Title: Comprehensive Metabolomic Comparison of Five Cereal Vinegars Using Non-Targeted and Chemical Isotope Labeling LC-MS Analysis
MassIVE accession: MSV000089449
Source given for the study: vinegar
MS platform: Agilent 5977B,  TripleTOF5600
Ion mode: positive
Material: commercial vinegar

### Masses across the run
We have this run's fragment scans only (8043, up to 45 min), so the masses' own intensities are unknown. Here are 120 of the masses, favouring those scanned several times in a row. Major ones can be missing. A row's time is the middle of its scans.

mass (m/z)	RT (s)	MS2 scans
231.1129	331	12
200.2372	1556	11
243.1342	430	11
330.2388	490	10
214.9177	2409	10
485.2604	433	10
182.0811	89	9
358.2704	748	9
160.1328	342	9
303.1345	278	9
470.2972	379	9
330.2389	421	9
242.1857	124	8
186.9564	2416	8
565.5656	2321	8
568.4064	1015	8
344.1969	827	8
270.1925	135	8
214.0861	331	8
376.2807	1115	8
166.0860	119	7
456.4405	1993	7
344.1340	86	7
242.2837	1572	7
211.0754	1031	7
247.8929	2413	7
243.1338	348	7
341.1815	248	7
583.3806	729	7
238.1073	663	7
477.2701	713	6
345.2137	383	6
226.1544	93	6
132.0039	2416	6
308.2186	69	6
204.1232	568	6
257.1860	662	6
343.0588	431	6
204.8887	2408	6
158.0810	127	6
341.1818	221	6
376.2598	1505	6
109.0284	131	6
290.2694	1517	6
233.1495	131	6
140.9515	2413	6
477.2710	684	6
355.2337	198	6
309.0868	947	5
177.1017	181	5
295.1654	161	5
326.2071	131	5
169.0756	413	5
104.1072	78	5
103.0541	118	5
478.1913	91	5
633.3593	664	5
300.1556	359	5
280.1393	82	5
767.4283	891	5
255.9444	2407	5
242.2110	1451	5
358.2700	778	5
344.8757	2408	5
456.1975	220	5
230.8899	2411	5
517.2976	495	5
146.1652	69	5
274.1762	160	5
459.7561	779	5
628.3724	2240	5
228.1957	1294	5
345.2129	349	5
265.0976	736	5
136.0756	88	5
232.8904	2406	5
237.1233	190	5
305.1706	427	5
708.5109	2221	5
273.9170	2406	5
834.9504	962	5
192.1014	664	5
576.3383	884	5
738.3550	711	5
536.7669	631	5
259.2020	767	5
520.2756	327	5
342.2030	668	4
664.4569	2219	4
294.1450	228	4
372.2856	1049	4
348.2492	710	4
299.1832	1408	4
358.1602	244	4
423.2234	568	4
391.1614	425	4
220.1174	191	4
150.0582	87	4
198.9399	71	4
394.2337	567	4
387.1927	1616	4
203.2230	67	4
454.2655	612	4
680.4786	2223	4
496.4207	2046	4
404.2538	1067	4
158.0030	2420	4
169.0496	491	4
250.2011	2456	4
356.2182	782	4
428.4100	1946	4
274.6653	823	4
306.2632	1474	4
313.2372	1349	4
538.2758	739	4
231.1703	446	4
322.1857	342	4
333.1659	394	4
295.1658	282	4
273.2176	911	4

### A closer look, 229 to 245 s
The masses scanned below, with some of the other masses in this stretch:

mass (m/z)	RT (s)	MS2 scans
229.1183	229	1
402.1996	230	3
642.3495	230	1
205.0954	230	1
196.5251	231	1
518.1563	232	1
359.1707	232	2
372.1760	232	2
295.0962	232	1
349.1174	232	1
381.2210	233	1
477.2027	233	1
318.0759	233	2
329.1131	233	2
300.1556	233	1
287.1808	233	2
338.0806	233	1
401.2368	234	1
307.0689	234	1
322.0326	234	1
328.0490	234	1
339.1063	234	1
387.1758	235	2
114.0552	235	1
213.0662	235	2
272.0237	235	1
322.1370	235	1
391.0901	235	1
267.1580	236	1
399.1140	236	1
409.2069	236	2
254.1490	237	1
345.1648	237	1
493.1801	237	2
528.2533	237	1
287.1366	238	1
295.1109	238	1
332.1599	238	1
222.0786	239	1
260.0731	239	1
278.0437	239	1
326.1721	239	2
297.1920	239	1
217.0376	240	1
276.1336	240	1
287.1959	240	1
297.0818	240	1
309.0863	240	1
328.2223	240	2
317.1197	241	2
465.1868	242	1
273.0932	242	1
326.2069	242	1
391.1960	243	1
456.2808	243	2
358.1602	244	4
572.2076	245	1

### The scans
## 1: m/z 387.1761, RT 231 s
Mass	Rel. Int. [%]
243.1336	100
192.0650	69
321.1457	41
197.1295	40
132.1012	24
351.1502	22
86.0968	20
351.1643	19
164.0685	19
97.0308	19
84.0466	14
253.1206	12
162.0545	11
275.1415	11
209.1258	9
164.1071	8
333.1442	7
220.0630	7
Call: Tentative composition C17H27N2O8+. (p = 0.64).
Peaks: 333.1442: C17H21N2O5+ (3 H2O lost); 321.1457: C16H21N2O5+; 243.1336: C11H19N2O4+; 197.1295: C10H17N2O2+; 192.0650: C10H10NO3+; 164.1071: C10H14NO+; 162.0545: C9H8NO2+; 132.1012: C6H14NO2+; 86.0968: C5H12N+

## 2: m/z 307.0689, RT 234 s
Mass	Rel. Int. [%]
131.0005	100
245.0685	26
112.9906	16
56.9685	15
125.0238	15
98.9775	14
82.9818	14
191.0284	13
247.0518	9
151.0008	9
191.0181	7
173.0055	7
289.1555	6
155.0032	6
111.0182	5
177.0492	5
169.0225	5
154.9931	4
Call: Small ions: 125.0238 C6H5O3+, 111.0182 C4H3N2O2+.

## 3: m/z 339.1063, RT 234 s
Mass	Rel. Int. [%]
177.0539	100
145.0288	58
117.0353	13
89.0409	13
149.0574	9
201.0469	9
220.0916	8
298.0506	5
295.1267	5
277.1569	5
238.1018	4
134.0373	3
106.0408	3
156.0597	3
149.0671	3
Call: The ion is C16H19O8+. This scan alone may not settle the call.

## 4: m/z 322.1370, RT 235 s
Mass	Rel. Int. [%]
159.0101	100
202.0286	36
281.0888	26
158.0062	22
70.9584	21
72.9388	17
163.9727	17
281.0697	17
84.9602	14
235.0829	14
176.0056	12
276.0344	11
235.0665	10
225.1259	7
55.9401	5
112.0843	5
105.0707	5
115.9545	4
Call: The ion is C13H21N3NaO5+. Another ion of the same compound would help confirm this. Much of the strong signal is not assigned to this ion.

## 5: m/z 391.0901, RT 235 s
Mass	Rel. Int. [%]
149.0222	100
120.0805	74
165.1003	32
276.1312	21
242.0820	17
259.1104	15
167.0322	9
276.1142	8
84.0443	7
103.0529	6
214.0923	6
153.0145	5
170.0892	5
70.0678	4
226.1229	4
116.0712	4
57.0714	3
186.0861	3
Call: Small ions: 120.0805 C8H10N+, 84.0443 C4H6NO+. Often a marker: 120.0805 (phenylalanine immonium); isomers are possible.

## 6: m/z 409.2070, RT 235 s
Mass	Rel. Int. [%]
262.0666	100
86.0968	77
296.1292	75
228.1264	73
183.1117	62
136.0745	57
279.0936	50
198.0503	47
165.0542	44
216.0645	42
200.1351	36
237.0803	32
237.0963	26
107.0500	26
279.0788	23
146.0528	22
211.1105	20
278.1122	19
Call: Tentative composition C19H29N4O6+. (p = 0.58).
Peaks: 296.1292: C18H18NO3+; 228.1264: C14H16N2O+•; 216.0645: C10H8N4O2+•; 211.1105: C13H13N3+•; 198.0503: C7H8N3O4+; 165.0542: C9H9O3+; 136.0745: C6H8N4+•; 107.0500: C7H7O+; 86.0968: C5H12N+
Chance of each structure for C19H28N4O6 [M+H]+: Leu-Asn-Tyr, CC(C)CC(N)C(=O)NC(CC(N)=O)C(=O)NC(Cc1ccc(O)cc1)C(=O)O (18%); Ile-Asn-Tyr, CCC(C)C(N)C(=O)NC(CC(N)=O)C(=O)NC(Cc1ccc(O)cc1)C(=O)O (9%); Leu-Tyr-Asn, CC(C)CC(N)C(=O)NC(Cc1ccc(O)cc1)C(=O)NC(CC(N)=O)C(=O)O (4%); Ile-Tyr-Asn, CCC(C)C(N)C(=O)NC(Cc1ccc(O)cc1)C(=O)NC(CC(N)=O)C(=O)O (4%); none of these (65%)

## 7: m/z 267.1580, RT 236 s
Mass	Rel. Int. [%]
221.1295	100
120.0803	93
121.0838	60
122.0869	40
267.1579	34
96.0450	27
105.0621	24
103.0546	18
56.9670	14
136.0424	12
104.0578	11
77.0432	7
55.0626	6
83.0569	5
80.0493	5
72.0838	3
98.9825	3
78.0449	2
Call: Small ions: 120.0803 C8H10N+, 103.0546 C8H7+. Often a marker: 120.0803 (phenylalanine immonium); isomers are possible.

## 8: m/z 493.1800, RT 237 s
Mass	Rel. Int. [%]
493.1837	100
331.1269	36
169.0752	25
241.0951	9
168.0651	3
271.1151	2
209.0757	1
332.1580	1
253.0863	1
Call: Mass differences fit C6H10O5 to 331.1269, C12H20O10 to 169.0752.

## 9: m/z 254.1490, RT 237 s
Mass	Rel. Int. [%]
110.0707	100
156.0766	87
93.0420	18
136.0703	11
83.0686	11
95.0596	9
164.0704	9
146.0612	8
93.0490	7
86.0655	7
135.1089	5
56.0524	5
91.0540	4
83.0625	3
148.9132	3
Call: C12H20N3O3+; most likely C12H19N3O3 as [M+H]+. No structure assigned. (p = 0.91). Class: Carboxylic acids and derivatives.
Peaks: 164.0704: C9H10NO2+ (C3H10N2O lost); 156.0766: C6H10N3O2+ (C6H10O lost); 146.0612: C9H8NO+; 110.0707: C5H8N3+; 95.0596: C5H7N2+; 91.0540: C7H7+
Chance of each structure for C12H19N3O3 [M+H]+: His-C6:0, CCCCCC(=O)NC(Cc1ncc[nH]1)C(=O)O (13%); 2-(hexanoylamino)-3-(1H-imidazol-5-yl)propanoic acid, CCCCCC(=O)NC(Cc1cnc[nH]1)C(=O)O (5%); none of these (82%)

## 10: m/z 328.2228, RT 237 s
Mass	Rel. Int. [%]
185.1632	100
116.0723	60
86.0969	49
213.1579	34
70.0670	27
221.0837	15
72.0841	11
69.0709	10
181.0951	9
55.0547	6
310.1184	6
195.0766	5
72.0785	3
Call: Tentative composition C16H30N3O4+. Another ion of the same compound would help confirm this.

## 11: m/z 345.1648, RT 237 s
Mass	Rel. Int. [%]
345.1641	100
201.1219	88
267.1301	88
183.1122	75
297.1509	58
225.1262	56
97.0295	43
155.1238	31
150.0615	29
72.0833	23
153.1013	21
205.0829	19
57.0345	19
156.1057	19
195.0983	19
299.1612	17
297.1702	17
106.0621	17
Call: Mass differences fit CH2O2 to 299.1612, C6H10O5 to 183.1122.

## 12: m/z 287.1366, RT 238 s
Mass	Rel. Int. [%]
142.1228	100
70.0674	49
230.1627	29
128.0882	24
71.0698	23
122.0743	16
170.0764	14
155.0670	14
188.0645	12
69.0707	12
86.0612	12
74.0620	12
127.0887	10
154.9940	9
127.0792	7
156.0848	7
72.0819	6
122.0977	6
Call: Tentative composition C14H20N2NaO3+.

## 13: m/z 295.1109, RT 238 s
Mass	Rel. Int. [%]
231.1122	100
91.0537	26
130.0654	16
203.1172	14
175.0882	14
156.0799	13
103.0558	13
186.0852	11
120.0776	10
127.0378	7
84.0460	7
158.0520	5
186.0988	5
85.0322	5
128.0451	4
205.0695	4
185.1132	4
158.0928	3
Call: C14H19N2O3S+; most likely C14H18N2O3S as [M+H]+. No structure assigned. This scan alone may not settle the call. (p = 0.88).
Peaks: 231.1122: C13H15N2O2+ (CH4OS lost); 205.0695: C12H13OS+ (C2H6N2O2 lost); 203.1172: C12H15N2O+ (C2H4O2S lost); 130.0654: C9H8N+; 91.0537: C7H7+

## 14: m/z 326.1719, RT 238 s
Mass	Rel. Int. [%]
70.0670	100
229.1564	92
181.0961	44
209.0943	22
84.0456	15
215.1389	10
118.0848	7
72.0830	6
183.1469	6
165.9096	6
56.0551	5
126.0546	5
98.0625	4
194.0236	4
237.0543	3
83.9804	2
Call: Tentative composition C15H24N3O5+. This scan alone may not settle the call.

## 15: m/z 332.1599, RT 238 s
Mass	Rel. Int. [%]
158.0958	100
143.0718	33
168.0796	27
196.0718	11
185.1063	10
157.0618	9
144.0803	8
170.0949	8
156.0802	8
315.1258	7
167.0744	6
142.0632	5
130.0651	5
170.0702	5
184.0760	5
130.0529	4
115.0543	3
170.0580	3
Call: C17H22N3O4+; most likely C17H21N3O4 as [M+H]+. No structure assigned. (p = 0.90).
Peaks: 196.0718: C8H10N3O3+; 184.0760: C12H10NO+; 158.0958: C11H12N+; 157.0618: C6H9N2O3+; 156.0802: C11H10N+; 144.0803: C10H10N+; 130.0651: C9H8N+
Chance of each structure for C17H21N3O4 [M+H]+: CC1NC(C(=O)NC(C(=O)O)C(C)O)Cc2c1[nH]c1ccccc21 (in silico) (20%); none of these (80%)

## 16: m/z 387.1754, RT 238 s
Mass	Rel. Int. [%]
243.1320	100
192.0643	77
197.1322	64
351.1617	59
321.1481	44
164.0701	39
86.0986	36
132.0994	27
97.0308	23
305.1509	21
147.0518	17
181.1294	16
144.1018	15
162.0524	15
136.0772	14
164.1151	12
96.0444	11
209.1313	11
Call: Unassigned.

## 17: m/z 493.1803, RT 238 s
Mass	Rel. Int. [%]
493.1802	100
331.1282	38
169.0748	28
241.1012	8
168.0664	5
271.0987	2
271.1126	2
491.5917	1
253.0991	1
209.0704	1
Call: Mass differences fit C6H10O5 to 331.1282, C12H20O10 to 169.0748. Small ions: 168.0664 C8H10NO3+.

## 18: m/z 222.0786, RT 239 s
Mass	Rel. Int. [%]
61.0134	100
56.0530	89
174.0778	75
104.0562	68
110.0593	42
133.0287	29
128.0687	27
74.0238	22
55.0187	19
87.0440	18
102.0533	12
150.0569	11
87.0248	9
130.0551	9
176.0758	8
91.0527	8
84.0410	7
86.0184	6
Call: The ion is C8H16NO4S+. This scan alone may not settle the call. Much of the strong signal is not assigned to this ion.

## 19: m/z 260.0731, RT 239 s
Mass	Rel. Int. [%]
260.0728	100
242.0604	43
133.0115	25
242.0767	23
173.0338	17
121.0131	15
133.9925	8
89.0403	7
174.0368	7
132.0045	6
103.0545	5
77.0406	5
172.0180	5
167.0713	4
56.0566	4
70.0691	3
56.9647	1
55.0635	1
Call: Small ions: 103.0545 C8H7+.

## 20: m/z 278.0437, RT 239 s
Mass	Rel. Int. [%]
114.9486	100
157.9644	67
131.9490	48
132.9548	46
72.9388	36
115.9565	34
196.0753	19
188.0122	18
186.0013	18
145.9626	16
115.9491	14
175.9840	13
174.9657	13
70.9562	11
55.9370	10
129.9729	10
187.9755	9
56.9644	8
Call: Likely inorganic or metal-containing ion. (p = 0.80)

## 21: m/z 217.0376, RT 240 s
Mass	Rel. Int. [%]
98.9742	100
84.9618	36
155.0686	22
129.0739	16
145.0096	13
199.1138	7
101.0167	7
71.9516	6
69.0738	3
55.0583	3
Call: Likely inorganic or metal-containing ion. (p = 0.80)

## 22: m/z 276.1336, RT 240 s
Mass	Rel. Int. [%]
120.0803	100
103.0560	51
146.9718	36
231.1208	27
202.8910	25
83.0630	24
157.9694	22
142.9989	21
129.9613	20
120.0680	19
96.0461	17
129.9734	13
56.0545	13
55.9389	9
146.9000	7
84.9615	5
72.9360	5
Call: Tentative composition C14H18N3O3+. This scan alone may not settle the call. Much of the strong signal is not assigned to this ion.

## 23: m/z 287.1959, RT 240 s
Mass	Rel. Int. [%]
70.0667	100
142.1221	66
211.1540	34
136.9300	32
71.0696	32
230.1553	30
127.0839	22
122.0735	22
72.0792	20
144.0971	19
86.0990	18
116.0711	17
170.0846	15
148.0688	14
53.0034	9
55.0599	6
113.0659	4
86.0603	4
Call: Tentative composition C14H27N2O4+. Much of the strong signal is not assigned to this ion.

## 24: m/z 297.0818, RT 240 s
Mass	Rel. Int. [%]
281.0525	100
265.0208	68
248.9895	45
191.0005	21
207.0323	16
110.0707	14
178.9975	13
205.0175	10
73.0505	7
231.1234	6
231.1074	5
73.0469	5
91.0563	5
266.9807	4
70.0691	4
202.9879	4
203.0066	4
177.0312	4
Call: Likely siloxane background ion. (p = 0.95)

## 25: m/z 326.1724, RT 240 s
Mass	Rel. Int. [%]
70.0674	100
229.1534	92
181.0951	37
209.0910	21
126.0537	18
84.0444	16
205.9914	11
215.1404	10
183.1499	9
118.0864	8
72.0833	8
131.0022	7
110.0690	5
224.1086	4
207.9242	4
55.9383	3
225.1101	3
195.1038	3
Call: Tentative composition C15H24N3O5+. This scan alone may not settle the call.

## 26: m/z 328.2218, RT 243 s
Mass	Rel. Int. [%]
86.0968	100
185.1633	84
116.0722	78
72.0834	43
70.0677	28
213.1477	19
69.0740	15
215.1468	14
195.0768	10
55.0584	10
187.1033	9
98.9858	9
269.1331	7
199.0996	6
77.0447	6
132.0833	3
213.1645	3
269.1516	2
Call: Tentative composition C16H30N3O4+. Another ion of the same compound would help confirm this.

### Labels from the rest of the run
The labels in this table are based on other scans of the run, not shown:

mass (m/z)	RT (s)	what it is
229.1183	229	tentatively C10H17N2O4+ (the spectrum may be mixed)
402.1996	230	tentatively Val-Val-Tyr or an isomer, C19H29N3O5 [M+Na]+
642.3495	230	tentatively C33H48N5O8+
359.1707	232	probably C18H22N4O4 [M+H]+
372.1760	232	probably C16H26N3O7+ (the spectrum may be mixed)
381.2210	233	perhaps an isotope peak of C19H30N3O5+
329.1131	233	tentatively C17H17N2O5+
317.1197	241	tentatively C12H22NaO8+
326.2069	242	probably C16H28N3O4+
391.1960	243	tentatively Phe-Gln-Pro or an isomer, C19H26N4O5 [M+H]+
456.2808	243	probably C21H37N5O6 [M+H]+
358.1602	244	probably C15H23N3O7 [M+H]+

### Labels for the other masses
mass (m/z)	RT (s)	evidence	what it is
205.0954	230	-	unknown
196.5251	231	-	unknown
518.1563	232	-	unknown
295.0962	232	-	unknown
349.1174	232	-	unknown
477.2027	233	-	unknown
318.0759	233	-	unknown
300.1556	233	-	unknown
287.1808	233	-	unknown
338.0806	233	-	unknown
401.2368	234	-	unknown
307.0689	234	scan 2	unknown
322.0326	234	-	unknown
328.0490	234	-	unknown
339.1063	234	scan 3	probably C16H19O8+
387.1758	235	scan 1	tentatively C17H27N2O8+
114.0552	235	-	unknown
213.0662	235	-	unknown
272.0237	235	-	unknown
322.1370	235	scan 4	probably C13H21N3NaO5+ (the spectrum may be mixed)
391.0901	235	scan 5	unknown
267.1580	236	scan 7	unknown
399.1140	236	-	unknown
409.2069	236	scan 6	tentatively C19H29N4O6+
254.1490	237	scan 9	probably C12H19N3O3 [M+H]+
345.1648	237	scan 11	unknown
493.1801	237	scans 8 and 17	unknown
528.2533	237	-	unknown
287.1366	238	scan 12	tentatively C14H20N2NaO3+
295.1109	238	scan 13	probably C14H18N2O3S [M+H]+
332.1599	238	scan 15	probably C17H21N3O4 [M+H]+
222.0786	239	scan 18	probably C8H16NO4S+ (the spectrum may be mixed)
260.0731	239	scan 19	unknown
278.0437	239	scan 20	probably an inorganic or metal-containing ion
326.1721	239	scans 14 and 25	tentatively C15H24N3O5+
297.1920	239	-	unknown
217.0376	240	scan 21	probably an inorganic or metal-containing ion
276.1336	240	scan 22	tentatively C14H18N3O3+ (the spectrum may be mixed)
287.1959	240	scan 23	tentatively C14H27N2O4+ (the spectrum may be mixed)
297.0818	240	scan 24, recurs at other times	probably a siloxane background ion (perhaps background, or a peak's tail)
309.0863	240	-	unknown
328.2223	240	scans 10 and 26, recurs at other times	tentatively C16H30N3O4+ (perhaps background, or a peak's tail)
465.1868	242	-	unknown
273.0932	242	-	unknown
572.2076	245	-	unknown